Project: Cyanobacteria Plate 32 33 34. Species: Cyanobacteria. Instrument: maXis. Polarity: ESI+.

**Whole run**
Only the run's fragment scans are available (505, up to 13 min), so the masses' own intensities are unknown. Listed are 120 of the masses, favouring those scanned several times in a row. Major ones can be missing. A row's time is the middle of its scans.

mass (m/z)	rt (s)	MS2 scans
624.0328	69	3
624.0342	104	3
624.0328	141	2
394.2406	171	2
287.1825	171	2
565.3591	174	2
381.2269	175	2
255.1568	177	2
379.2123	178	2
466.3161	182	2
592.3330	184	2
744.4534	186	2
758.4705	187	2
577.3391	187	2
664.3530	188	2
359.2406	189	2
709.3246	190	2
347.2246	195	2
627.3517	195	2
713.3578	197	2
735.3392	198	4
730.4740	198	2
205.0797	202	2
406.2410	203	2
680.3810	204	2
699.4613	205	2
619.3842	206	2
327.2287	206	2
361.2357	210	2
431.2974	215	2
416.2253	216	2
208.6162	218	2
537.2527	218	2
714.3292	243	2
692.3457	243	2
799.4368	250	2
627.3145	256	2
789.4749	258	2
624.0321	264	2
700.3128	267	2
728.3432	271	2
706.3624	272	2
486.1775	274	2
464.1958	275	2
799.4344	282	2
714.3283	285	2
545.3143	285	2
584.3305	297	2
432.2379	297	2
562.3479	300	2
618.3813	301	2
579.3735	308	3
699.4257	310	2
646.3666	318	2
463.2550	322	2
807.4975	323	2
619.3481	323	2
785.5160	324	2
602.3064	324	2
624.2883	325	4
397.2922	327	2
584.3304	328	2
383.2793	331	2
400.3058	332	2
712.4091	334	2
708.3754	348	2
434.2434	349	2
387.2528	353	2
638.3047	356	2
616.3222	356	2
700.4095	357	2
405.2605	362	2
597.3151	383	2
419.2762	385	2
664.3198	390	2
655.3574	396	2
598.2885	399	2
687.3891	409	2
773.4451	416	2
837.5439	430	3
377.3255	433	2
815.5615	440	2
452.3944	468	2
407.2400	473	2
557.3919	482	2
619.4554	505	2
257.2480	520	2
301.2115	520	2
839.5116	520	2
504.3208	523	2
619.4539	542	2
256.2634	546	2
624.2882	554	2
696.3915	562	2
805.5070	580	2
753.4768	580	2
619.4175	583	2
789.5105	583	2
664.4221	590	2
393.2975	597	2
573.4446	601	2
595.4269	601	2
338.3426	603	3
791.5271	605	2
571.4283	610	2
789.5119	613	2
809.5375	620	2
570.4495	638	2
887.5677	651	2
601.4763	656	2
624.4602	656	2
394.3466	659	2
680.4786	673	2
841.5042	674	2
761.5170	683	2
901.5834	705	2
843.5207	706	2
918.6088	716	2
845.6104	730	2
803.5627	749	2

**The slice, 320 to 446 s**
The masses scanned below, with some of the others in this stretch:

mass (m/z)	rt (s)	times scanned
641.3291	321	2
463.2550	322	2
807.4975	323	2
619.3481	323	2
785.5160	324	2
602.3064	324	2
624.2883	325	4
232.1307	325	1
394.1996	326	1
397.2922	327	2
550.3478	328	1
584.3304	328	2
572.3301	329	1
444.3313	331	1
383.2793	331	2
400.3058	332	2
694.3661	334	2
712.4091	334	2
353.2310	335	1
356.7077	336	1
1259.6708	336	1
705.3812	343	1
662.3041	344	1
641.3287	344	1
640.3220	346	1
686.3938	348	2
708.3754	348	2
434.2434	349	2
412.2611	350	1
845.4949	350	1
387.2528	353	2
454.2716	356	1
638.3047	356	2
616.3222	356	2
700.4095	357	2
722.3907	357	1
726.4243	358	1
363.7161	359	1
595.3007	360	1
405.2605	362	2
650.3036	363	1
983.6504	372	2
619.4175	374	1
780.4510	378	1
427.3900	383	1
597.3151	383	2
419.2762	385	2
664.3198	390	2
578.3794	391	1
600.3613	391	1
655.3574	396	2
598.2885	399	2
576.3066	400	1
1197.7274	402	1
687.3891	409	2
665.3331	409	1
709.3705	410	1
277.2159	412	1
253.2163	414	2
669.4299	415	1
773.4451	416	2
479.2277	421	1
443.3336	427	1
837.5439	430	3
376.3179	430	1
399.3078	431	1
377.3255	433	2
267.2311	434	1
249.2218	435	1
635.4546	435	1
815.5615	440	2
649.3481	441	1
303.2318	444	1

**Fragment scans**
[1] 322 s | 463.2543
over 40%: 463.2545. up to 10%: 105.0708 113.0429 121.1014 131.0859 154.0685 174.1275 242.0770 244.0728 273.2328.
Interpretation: By mass alone: 174.1275 C12H16N+, 131.0859 C10H11+, 121.1014 C9H13+, 105.0708 C8H9+. Formula: undetermined. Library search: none.

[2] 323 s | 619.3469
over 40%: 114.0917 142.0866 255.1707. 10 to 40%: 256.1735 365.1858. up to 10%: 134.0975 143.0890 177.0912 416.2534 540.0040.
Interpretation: By mass alone: 142.0866 C7H12NO2+, 114.0917 C6H12NO+. Formula: undetermined. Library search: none.

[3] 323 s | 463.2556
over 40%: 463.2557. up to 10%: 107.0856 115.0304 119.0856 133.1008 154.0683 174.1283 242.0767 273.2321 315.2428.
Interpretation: By mass alone: 174.1283 C12H16N+, 133.1008 C10H13+, 119.0856 C9H11+, 107.0856 C8H11+. Formula: undetermined. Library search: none.

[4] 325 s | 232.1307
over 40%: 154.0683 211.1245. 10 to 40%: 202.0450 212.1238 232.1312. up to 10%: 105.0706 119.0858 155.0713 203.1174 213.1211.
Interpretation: Losses from the precursor: HF to 212.1238. By mass alone: 119.0858 C9H11+, 105.0706 C8H9+. Formula: undetermined. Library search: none.

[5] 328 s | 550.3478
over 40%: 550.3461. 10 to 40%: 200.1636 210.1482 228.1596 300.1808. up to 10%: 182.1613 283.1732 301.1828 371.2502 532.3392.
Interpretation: Tentative formulas, best first: C29H48N3O7+, score 0.26. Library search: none.

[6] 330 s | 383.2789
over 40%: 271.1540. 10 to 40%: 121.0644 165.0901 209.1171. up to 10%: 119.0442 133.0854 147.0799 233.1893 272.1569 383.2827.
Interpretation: Tentatively Triton X-45(n=4), CC(C)(C)CC(C)(C)c1ccc(OCCOCCOCCOCCO)cc1 (C22H38O5, [M+H]+). (p = 0.69).
Candidates for C22H38O5 [M+H]+, with the chance of each:
  Triton X-45(n=4), CC(C)(C)CC(C)(C)c1ccc(OCCOCCOCCOCCO)cc1: 0.69
  CCCCCC(C)(C)c1ccc(OCCOCCOCCOCCO)cc1: 0.04
  something else: 0.27
Fragment ions:
  121.0644 C8H9O+
  147.0799 C10H11O+
  165.0901 C10H13O2+
  209.1171 C12H17O3+
  233.1893 C16H25O+
  271.1540 C14H23O5+
  383.2827 C22H39O5+ precursor

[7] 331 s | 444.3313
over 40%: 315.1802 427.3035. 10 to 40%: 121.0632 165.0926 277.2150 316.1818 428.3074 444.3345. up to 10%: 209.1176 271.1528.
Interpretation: Best ion formula, uncertain: C24H46NO6+. A better scan would help confirm this. (p = 0.72).
Fragment ions:
  209.1176 C12H17O3+
  271.1528 C14H23O5+
  315.1802 C16H27O6+
  427.3035 C24H43O6+ (NH3 lost)
  444.3345 C24H46NO6+ precursor

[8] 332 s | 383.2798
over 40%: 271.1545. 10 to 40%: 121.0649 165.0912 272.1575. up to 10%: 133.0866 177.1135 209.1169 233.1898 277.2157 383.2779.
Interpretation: Tentatively Triton X-45(n=4), CC(C)(C)CC(C)(C)c1ccc(OCCOCCOCCOCCO)cc1 (C22H38O5, [M+H]+). (p = 0.70). Class: Benzene and substituted derivatives.
Candidates for C22H38O5 [M+H]+, with the chance of each:
  Triton X-45(n=4), CC(C)(C)CC(C)(C)c1ccc(OCCOCCOCCOCCO)cc1: 0.70
  CCCCCC(C)(C)c1ccc(OCCOCCOCCOCCO)cc1: 0.04
  something else: 0.26
Fragment ions:
  121.0649 C8H9O+
  165.0912 C10H13O2+
  209.1169 C12H17O3+
  271.1545 C14H23O5+
  277.2157 C18H29O2+
  383.2779 C22H39O5+ precursor

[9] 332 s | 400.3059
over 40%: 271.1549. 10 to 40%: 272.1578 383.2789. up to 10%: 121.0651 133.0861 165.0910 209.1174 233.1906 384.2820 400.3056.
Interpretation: Comes out with scan 6, and together they fit one molecule, C22H38O5, as [M+H]+ there and [M+NH4]+ here. Tentatively Triton X-45(n=4), CC(C)(C)CC(C)(C)c1ccc(OCCOCCOCCOCCO)cc1 (C22H38O5, [M+NH4]+). (p = 0.68).
Candidates for C22H38O5 [M+NH4]+, with the chance of each:
  Triton X-45(n=4), CC(C)(C)CC(C)(C)c1ccc(OCCOCCOCCOCCO)cc1: 0.68
  CCCCCC(C)(C)c1ccc(OCCOCCOCCOCCO)cc1: 0.03
  something else: 0.29
Fragment ions:
  121.0651 C8H9O+
  165.0910 C10H13O2+
  271.1549 C14H23O5+
  383.2789 C22H39O5+ (NH3 lost)
  400.3056 C22H42NO5+ precursor

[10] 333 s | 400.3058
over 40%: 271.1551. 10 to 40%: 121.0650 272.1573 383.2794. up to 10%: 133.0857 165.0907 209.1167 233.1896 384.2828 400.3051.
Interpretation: Comes out with scan 6, and the two masses fit one molecule, C22H38O5, as [M+H]+ there and [M+NH4]+ here. Tentatively Triton X-45(n=4), CC(C)(C)CC(C)(C)c1ccc(OCCOCCOCCOCCO)cc1 (C22H38O5, [M+NH4]+). (p = 0.68).
Candidates for C22H38O5 [M+NH4]+, with the chance of each:
  Triton X-45(n=4), CC(C)(C)CC(C)(C)c1ccc(OCCOCCOCCOCCO)cc1: 0.68
  CCCCCC(C)(C)c1ccc(OCCOCCOCCOCCO)cc1: 0.03
  something else: 0.29
Fragment ions:
  121.0650 C8H9O+
  165.0907 C10H13O2+
  271.1551 C14H23O5+
  383.2794 C22H39O5+ (NH3 lost)
  400.3051 C22H42NO5+ precursor

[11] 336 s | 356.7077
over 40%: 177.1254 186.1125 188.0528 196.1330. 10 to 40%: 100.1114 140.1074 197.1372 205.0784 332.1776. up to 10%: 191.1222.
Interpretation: By mass alone: 140.1074 C8H14NO+, 100.1114 C6H14N+. Formula: undetermined. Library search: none.

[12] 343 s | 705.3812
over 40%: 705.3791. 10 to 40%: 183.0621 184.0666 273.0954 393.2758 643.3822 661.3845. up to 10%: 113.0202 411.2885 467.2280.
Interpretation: Best ion formula, uncertain: C36H58NaO12+. (p = 0.51).
Fragment ions:
  113.0202 C3H6NaO3+
  183.0621 C7H12NaO4+
  393.2758 C25H38NaO2+
  643.3822 C35H56NaO9+ (CH2O3 lost)
  705.3791 C36H58NaO12+ precursor

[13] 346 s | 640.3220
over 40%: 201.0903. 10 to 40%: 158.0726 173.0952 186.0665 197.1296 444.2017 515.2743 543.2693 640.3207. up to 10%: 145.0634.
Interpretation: Best ion formula, uncertain: C34H46N3O9+. (p = 0.63).
Fragment ions:
  158.0726 C11H10O+•
  173.0952 C12H13O+
  186.0665 C10H8N3O+
  197.1296 C10H17N2O2+
  201.0903 C13H13O2+
  444.2017 C24H30NO7+
  515.2743 C28H39N2O7+
  543.2693 C29H39N2O8+ (C5H7NO lost)
  640.3207 C34H46N3O9+ precursor

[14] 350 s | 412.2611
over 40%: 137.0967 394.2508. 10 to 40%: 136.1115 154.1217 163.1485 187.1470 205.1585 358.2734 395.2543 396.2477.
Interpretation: Losses from the precursor: H2O to 394.2508. By mass alone: 163.1485 C12H19+, 137.0967 C9H13O+, 136.1115 C9H14N+. Formula: undetermined. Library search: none.

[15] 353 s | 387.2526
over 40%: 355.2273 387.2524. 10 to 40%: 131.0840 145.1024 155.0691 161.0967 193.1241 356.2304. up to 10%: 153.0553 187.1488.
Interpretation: Ion C24H35O4+, likely [M+H]+ of C24H34O4; structure open. (p = 0.73).
Fragment ions:
  153.0553 C8H9O3+
  155.0691 C8H11O3+
  161.0967 C11H13O+
  187.1488 C14H19+
  355.2273 C23H31O3+ (CH4O lost)
  387.2524 C24H35O4+ precursor

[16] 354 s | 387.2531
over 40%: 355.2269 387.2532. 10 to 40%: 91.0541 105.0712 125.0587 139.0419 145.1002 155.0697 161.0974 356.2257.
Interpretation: Ion C24H35O4+, likely [M+H]+ of C24H34O4; structure open. (p = 0.75).
Fragment ions:
  91.0541 C7H7+
  125.0587 C7H9O2+
  145.1002 C11H13+
  155.0697 C8H11O3+
  355.2269 C23H31O3+ (CH4O lost)
  387.2532 C24H35O4+ precursor

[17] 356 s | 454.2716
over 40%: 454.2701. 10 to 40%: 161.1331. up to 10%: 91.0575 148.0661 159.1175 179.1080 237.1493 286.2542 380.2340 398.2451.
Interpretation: By mass alone: 161.1331 C12H17+, 159.1175 C12H15+. Formula: undetermined. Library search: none.

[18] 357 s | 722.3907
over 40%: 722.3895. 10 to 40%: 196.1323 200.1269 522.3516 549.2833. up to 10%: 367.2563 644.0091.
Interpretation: Tentative formulas, best first: C41H56NO10+, score 0.09. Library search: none.

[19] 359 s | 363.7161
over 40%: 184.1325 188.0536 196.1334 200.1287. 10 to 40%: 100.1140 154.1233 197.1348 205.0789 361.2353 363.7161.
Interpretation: By mass alone: 154.1233 C9H16NO+. Formula: undetermined. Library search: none.

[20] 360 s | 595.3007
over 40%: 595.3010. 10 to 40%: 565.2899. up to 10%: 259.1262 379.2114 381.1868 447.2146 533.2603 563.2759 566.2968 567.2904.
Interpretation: Losses from the precursor: CH2O to 565.2899, CH4O to 563.2759. Formula: undetermined. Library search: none.

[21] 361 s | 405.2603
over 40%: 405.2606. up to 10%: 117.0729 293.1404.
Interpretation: Best ion formula, uncertain: C22H38NaO5+. Another ion of the same compound would help confirm this.

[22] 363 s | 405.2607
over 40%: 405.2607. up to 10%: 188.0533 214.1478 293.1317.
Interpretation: Best ion formula, uncertain: C22H38NaO5+. Another ion of the same compound would help confirm this.

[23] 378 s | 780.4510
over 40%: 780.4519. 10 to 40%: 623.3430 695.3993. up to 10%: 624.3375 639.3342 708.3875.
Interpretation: Best ion formula, uncertain: C39H67NNaO13+. (p = 0.83).
Candidates for C39H67NO13 [M+Na]+, with the chance of each:
  CCCNC(=O)OCC1(O)OC(C2CC(C)C(C3(CO)CCC(C4(C)CCC5(CC(O)C(C)C(C(C)C(OC)C(C)C(=O)O)O5)O4)O3)O2)C(C)CC1C: 0.08
  CCC1CC(C)C(=O)C=CC(CO)=CC(COC2OC(C)C(O)C(OC)C2OC)C(CC)OC(=O)CC(O)C(C)C1OC1OC(C)CC(N(C)C)C1O: 0.05
  something else: 0.87

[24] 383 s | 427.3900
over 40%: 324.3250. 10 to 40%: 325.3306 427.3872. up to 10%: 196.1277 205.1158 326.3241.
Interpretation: Ion C25H51N2O3+, likely [M+H]+ of C25H50N2O3; structure open. (p = 0.76).
Candidates for C25H50N2O3 [M+H]+, with the chance of each:
  carboxymethyl-dimethyl-[3-(octadecanoylamino)propyl]azanium, CCCCCCCCCCCCCCCCCC(=O)NCCC[N+](C)(C)CC(=O)[O-]: 0.49
  CC(C)CCCCCCCCCCCCCCC(=O)NCCC[N+](C)(C)CC(=O)[O-]: 0.05
  something else: 0.46
Fragment ions:
  324.3250 C21H42NO+
  427.3872 C25H51N2O3+ precursor

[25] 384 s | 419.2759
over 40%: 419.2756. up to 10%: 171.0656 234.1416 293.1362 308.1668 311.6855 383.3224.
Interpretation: Best ion formula, uncertain: C23H40NaO5+. A better scan would help confirm this.

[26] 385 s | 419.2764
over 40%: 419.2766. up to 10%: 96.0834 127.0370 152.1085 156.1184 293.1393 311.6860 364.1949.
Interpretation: Best ion formula, uncertain: C23H40NaO5+. A better scan would help confirm this.

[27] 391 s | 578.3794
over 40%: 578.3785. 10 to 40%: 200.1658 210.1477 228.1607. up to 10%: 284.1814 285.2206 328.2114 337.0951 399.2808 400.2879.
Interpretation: Best ion formula, uncertain: C31H52N3O7+. (p = 0.88).
Fragment ions:
  200.1658 C11H22NO2+
  210.1477 C12H20NO2+
  228.1607 C12H22NO3+
  284.1814 C10H26N3O6+
  285.2206 C20H29O+
  328.2114 C17H30NO5+
  399.2808 C28H35N2+
  400.2879 C28H36N2+•
  578.3785 C31H52N3O7+ precursor

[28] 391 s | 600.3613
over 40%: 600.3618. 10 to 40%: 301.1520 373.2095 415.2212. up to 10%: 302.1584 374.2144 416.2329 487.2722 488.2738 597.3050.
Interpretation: Best ion formula, uncertain: C31H51N3NaO7+. Another ion of the same compound would help confirm this. (p = 0.87).
Fragment ions:
  301.1520 C15H22N2NaO3+
  374.2144 C16H33NNaO7+
  600.3618 C31H51N3NaO7+ precursor

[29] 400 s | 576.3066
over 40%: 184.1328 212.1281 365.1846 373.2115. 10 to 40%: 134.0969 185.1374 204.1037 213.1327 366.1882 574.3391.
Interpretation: By mass alone: 134.0969 C9H12N+. Formula: undetermined. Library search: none.

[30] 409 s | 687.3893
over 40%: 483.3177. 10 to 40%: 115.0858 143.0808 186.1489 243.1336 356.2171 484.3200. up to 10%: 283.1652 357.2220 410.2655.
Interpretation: By mass alone: 143.0808 C6H11N2O2+, 115.0858 C5H11N2O+. Formula: undetermined. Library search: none.

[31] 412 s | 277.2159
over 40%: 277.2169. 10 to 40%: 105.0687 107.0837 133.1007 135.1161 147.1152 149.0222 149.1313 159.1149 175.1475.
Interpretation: Ion formula C18H29O2+; adduct and structure open.

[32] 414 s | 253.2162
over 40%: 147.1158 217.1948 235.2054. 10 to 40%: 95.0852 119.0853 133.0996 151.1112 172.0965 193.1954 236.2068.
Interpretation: Ion C16H29O2+, likely [M+H]+ of C16H28O2; structure open. (p = 0.75).
Candidates for C16H28O2 [M+H]+, with the chance of each:
  5-[(Z)-dodec-5-enyl]oxolan-2-one, CCCCCCC=CCCCCC1CCC(=O)O1: 0.27
  6-[(Z)-undec-4-enyl]oxan-2-one, CCCCCCC=CCCCC1CCCC(=O)O1: 0.04
  something else: 0.69
Fragment ions:
  95.0852 C7H11+
  119.0853 C9H11+
  151.1112 C10H15O+
  193.1954 C14H25+ (C2H4O2 lost)
  217.1948 C16H25+ (2 H2O lost)
  235.2054 C16H27O+ (H2O lost)

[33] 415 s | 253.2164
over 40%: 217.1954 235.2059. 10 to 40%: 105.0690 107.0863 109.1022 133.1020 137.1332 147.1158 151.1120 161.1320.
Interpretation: Ion C16H29O2+, likely [M+H]+ of C16H28O2; structure open. (p = 0.75).
Candidates for C16H28O2 [M+H]+, with the chance of each:
  5-[(Z)-dodec-5-enyl]oxolan-2-one, CCCCCCC=CCCCCC1CCC(=O)O1: 0.27
  6-[(Z)-undec-4-enyl]oxan-2-one, CCCCCCC=CCCCC1CCCC(=O)O1: 0.04
  something else: 0.69
Fragment ions:
  105.0690 C8H9+
  107.0863 C8H11+
  109.1022 C8H13+
  133.1020 C10H13+
  137.1332 C10H17+
  151.1120 C10H15O+
  217.1954 C16H25+ (2 H2O lost)
  235.2059 C16H27O+ (H2O lost)

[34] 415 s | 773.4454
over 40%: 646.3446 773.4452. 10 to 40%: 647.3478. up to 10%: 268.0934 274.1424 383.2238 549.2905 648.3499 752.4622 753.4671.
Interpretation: Ion C42H62N4NaO8+, likely [M+Na]+ of C42H62N4O8; structure open. (p = 0.97). Class: Peptidomimetics.
Candidates for C42H62N4O8 [M+Na]+, with the chance of each:
  C#CCCCC1OC(=O)C(C(C)CC)N(C)C(=O)C2CCCN2C(=O)C(Cc2ccccc2)OC(=O)C(C(C)CC)N(C)C(=O)C(C(C)C)NC(=O)C1C (in silico): 0.22
  something else: 0.78

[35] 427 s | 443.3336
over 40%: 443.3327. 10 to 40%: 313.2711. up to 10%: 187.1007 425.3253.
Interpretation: Best ion formula, uncertain: C23H48NaO6+. Another ion of the same compound would help confirm this.

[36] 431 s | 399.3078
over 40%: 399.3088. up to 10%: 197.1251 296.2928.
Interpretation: Ion formula C21H44NaO5+; adduct and structure open. Another ion of the same compound would help confirm this.

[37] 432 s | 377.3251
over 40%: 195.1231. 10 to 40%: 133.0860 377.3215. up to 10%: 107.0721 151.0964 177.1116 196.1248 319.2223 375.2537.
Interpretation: Tentatively 2-[2-[2-(2-tridecoxyethoxy)ethoxy]ethoxy]ethanol, CCCCCCCCCCCCCOCCOCCOCCOCCO or a related isomer (C21H44O5, [M+H]+). (p = 0.57).
Fragment ions:
  151.0964 C6H15O4+
  195.1231 C8H19O5+
  377.3215 C21H45O5+ precursor

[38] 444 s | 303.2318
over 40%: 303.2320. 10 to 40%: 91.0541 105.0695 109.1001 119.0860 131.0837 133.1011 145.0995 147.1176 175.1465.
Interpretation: Ion formula C20H31O2+; adduct and structure open. (p = 1.00).
Fragment ions:
  91.0541 C7H7+
  105.0695 C8H9+
  109.1001 C8H13+
  119.0860 C9H11+
  133.1011 C10H13+
  147.1176 C11H15+
  303.2320 C20H31O2+ precursor

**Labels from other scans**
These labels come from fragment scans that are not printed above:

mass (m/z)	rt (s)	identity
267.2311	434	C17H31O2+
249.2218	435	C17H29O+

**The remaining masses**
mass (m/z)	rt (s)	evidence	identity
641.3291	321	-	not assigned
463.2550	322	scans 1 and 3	not assigned
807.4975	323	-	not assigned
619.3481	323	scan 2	not assigned
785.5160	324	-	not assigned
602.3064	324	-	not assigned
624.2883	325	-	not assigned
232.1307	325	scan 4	not assigned
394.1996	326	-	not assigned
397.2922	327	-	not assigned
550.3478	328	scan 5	not assigned
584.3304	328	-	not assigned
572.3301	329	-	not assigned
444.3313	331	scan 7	tentatively C24H46NO6+
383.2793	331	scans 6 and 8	tentatively Triton X-45(n=4), C22H38O5 [M+H]+, usually a lab contaminant
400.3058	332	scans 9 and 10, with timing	probably [M+NH4]+ of the molecule that gives 383.2793 (tentatively Triton X-45(n=4)), usually a lab contaminant
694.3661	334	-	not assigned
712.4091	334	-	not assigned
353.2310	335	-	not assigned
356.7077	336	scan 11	not assigned
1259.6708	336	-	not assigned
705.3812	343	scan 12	tentatively C36H58NaO12+
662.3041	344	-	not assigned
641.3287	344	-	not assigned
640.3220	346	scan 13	tentatively C34H46N3O9+
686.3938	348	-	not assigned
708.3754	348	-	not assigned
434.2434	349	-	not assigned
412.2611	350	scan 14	not assigned
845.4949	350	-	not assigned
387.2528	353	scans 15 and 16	probably C24H34O4 [M+H]+
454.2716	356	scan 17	not assigned
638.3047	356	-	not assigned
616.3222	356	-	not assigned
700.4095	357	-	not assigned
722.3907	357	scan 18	not assigned
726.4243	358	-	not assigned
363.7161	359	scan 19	not assigned
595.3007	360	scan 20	not assigned
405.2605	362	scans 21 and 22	tentatively C22H38NaO5+
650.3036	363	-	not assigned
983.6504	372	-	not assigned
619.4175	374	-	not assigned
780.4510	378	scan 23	tentatively C39H67NNaO13+
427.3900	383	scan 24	probably C25H50N2O3 [M+H]+
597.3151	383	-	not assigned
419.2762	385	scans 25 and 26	tentatively C23H40NaO5+
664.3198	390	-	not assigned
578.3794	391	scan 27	tentatively C31H52N3O7+
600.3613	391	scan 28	tentatively C31H51N3NaO7+
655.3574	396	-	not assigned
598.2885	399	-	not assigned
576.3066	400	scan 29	not assigned
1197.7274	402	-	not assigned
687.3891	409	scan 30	not assigned
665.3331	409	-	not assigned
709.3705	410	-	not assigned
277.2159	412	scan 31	probably C18H29O2+
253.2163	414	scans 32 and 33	probably C16H28O2 [M+H]+
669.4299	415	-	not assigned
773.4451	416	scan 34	probably C42H62N4O8 [M+Na]+
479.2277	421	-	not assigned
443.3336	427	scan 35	tentatively C23H48NaO6+
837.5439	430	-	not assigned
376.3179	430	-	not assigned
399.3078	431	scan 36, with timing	probably [M+Na]+ of the molecule that gives 377.3255 (C21H44O5), usually a lab contaminant
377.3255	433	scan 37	tentatively 2-[2-[2-(2-tridecoxyethoxy)ethoxy]ethoxy]ethanol or an isomer, C21H44O5 [M+H]+, usually a lab contaminant
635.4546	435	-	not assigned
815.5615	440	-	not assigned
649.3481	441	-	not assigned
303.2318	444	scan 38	C20H31O2+

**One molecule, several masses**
- At 331 s, 2 masses probably come from one molecule, tentatively Triton X-45(n=4) (C22H38O5), usually a lab contaminant: 383.2793 [M+H]+ and 400.3058 [M+NH4]+.
- At 433 s, 2 masses probably come from one molecule, tentatively 2-[2-[2-(2-tridecoxyethoxy)ethoxy]ethoxy]ethanol or an isomer (C21H44O5), usually a lab contaminant: 377.3255 [M+H]+ and 399.3078 [M+Na]+.